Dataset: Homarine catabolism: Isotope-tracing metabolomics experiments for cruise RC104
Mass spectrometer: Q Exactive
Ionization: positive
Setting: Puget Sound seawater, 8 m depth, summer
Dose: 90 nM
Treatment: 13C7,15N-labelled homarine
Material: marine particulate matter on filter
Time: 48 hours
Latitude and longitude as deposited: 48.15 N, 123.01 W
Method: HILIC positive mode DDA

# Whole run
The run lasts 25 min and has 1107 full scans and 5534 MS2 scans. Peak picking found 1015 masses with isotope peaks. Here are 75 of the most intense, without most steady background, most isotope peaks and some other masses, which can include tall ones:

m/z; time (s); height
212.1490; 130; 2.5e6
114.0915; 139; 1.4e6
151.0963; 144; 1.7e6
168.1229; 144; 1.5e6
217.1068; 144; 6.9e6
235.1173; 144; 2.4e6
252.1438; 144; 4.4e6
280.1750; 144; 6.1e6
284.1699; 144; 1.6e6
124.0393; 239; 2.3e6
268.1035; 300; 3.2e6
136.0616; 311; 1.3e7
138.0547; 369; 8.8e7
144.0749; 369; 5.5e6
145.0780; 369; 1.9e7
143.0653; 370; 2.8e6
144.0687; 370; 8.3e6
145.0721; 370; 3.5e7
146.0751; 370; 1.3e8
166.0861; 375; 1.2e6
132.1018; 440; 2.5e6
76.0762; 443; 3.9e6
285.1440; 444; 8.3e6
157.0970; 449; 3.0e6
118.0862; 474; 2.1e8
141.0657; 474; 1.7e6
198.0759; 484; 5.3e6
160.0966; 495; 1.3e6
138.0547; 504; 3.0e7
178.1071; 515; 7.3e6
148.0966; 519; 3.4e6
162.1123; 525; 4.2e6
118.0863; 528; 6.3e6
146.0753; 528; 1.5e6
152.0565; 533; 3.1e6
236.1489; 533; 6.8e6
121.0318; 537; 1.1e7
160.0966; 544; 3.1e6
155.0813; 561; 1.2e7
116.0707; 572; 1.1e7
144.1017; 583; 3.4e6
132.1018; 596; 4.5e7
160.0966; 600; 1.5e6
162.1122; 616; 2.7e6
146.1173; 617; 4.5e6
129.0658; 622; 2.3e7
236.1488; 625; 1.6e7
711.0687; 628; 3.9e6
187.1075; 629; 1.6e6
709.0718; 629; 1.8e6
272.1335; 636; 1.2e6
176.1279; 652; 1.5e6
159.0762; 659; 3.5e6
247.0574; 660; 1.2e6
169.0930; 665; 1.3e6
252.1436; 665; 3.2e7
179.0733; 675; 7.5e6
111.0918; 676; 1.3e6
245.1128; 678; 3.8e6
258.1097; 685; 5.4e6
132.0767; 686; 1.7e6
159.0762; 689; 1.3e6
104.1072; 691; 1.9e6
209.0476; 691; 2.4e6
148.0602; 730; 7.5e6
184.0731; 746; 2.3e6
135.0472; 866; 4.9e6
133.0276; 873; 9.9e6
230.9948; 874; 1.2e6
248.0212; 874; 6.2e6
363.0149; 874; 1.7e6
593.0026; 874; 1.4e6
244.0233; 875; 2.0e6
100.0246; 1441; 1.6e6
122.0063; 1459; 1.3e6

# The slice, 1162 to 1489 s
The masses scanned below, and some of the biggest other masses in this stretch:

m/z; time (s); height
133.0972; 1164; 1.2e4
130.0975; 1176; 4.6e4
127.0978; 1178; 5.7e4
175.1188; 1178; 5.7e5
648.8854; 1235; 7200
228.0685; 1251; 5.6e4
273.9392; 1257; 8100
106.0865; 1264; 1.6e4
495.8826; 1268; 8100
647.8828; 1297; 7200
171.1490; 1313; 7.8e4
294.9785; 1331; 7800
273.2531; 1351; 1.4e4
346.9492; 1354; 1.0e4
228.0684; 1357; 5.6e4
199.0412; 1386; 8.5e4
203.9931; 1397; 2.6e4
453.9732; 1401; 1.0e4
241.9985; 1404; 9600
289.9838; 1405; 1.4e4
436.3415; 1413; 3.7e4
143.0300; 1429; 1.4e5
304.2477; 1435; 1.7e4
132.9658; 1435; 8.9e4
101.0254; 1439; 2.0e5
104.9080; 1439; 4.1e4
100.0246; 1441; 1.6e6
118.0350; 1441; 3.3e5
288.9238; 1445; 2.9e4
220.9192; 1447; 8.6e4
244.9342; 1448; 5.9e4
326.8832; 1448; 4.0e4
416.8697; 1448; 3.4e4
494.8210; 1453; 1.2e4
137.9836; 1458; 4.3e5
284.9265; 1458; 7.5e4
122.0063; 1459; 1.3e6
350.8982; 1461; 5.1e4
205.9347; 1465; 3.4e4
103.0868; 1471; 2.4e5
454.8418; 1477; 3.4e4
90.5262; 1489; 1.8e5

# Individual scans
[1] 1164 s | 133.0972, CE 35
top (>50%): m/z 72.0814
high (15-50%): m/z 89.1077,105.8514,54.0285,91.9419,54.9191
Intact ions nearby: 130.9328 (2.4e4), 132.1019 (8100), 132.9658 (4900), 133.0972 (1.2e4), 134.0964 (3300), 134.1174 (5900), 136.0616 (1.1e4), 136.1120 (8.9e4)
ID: The ion is C5H13N2O2+.

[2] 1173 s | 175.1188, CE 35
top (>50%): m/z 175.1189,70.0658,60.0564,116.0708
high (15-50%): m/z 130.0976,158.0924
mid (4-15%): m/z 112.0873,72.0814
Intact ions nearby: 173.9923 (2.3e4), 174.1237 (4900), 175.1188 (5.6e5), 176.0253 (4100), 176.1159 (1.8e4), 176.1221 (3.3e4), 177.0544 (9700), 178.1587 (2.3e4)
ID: [M+H]+, C6H14N4O2, N=C(N)NCCCC(N)C(=O)O, Arginine [level 2]

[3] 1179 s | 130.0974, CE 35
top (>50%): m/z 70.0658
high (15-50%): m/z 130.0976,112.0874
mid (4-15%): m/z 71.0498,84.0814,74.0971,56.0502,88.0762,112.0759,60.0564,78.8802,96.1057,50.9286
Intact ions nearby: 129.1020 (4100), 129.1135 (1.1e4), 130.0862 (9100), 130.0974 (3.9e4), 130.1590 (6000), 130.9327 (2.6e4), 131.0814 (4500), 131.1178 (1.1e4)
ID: Comes out with scan 2, which has this ion among its fragments, so it may be a piece formed before the scan. Going by this scan only: Likely formula C5H11N3O ([M+H]+, ion C5H12N3O+).
Chance of each structure: 4-guanidinobutanal, N=C(N)NCCCC=O as [M+H]+, p=0.27; 1-(diaminomethylidene)pyrrolidin-1-ium-2-ol, NC(N)=[N+]1CCCC1O as [M+H]+, p=0.04; none of these, p=0.69

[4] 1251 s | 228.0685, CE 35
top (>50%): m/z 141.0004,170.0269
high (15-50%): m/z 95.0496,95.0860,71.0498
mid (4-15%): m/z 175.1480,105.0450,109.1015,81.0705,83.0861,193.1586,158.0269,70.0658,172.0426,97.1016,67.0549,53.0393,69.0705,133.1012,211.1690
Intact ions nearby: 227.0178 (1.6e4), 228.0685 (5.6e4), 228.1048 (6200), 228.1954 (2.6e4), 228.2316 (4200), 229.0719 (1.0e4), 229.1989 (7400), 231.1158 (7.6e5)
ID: Likely formula C10H13NO3S ([M+H]+, ion C10H14NO3S+).
Chance of each structure for C10H13NO3S [M+H]+: N-(3-oxobutyl)benzenesulfonamide, CC(=O)CCNS(=O)(=O)c1ccccc1, p=0.16; none of these, p=0.84

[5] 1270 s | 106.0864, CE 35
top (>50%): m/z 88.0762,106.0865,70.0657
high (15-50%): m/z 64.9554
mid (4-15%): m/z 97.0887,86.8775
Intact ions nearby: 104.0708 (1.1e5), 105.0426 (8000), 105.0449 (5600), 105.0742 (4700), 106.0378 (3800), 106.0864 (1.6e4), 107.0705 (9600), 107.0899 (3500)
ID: Losses from the precursor: H2O to 88.0762, 2 H2O to 70.0657. By mass alone: 88.0762 C4H10NO+. No formula scored well. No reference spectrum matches.

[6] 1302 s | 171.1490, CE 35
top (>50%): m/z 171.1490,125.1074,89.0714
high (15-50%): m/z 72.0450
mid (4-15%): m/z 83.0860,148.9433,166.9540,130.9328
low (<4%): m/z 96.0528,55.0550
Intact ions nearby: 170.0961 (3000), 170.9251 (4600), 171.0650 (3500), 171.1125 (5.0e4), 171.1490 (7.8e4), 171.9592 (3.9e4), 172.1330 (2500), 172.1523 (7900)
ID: Likely formula C9H18N2O ([M+H]+, ion C9H19N2O+).

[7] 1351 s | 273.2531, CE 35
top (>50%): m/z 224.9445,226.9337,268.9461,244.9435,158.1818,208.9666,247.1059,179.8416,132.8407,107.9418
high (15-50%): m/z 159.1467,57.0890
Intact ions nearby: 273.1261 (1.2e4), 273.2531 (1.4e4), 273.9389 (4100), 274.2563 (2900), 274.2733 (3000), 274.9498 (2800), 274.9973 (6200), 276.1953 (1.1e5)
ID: Likely inorganic or metal-containing ion. A better scan would help confirm this.

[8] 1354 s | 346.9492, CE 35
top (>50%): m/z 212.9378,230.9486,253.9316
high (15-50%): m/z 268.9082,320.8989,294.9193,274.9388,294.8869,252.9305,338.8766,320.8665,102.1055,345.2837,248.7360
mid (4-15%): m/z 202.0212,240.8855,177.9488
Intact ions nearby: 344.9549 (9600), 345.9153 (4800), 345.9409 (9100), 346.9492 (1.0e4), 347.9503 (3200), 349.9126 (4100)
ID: Likely inorganic or metal-containing ion.

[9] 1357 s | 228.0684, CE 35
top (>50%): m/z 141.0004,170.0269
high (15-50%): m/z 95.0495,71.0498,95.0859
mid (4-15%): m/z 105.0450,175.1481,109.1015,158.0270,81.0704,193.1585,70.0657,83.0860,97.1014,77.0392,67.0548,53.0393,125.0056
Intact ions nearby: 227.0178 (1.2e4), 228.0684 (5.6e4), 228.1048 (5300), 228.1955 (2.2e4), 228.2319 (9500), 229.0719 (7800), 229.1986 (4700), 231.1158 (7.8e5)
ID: Likely formula C10H13NO3S ([M+H]+, ion C10H14NO3S+).
Chance of each structure for C10H13NO3S [M+H]+: N-(3-oxobutyl)benzenesulfonamide, CC(=O)CCNS(=O)(=O)c1ccccc1, p=0.17; none of these, p=0.83

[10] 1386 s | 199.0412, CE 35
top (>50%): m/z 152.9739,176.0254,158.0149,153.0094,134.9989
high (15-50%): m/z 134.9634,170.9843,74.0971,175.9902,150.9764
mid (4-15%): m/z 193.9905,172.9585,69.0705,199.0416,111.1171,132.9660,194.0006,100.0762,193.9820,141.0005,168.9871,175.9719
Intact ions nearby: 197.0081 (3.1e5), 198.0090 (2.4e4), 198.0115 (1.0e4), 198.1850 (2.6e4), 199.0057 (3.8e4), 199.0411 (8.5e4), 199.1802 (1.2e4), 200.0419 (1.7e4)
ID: By mass alone: 69.0705 C5H9+. No formula scored well. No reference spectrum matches.

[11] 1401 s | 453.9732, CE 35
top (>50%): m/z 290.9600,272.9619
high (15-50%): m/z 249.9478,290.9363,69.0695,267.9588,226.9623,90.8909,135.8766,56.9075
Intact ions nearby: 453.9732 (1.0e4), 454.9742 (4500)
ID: Likely inorganic or metal-containing ion.

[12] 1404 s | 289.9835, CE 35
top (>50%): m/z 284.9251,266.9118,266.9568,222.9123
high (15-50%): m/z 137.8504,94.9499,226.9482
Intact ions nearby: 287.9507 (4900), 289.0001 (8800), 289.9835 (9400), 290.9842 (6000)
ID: Likely inorganic or metal-containing ion.

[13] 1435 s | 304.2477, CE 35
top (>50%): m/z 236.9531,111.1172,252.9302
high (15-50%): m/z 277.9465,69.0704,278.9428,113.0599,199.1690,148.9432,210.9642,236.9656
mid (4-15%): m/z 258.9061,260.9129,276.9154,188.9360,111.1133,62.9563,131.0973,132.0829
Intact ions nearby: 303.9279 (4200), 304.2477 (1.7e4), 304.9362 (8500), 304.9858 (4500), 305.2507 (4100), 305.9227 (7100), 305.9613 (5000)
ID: Ion formula probably C16H34NO4+. A better scan would help confirm this. Much of the strong signal is not assigned to this ion.

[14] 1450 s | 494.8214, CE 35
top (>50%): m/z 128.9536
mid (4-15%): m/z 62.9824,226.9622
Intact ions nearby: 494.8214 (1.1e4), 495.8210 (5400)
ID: Likely inorganic or metal-containing ion.

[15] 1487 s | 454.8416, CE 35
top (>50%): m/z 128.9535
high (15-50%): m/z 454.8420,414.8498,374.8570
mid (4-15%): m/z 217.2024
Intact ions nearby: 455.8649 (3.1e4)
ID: Likely inorganic or metal-containing ion.

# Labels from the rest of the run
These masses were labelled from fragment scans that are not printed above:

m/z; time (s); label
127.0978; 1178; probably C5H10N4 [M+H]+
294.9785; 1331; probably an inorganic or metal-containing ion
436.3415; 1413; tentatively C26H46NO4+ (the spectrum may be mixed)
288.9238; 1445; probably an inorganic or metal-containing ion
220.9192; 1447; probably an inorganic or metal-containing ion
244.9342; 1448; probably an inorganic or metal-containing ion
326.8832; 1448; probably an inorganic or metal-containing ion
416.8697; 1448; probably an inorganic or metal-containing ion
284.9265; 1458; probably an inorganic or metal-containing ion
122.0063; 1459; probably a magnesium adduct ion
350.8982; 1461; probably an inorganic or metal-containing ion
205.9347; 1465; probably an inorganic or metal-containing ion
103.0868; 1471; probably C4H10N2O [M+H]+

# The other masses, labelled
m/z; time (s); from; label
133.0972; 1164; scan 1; C5H13N2O2+
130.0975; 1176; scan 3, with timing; C5H12N3O+, probably an in-source fragment of the molecule that gives 175.1188 (putatively Arginine)
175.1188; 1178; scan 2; putatively Arginine, C6H14N4O2 [M+H]+
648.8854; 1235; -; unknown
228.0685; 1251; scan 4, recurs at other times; probably C10H13NO3S [M+H]+ (perhaps background, or a peak's tail)
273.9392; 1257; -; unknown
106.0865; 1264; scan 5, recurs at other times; unknown (perhaps background, or a peak's tail)
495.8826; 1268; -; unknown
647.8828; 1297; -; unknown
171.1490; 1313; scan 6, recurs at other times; probably C9H18N2O [M+H]+ (perhaps background, or a peak's tail)
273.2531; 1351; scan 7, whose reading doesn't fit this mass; unknown
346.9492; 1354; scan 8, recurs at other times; probably an inorganic or metal-containing ion (perhaps background, or a peak's tail)
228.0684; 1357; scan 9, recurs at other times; probably C10H13NO3S [M+H]+ (perhaps background, or a peak's tail)
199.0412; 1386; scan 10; unknown
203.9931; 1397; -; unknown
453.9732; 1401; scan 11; probably an inorganic or metal-containing ion
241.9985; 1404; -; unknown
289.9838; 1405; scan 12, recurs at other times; probably an inorganic or metal-containing ion (perhaps background, or a peak's tail)
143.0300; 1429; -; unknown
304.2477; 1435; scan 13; tentatively C16H34NO4+ (the spectrum may be mixed)
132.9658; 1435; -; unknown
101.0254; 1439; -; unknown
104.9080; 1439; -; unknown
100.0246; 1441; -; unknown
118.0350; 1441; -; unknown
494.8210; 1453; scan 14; probably an inorganic or metal-containing ion
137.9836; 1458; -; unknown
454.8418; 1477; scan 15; probably an inorganic or metal-containing ion
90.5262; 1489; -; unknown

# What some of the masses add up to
- At 1178 s, 2 masses probably come from one molecule, putatively Arginine (C6H14N4O2): 175.1188 [M+H]+ and 130.0975 fragment.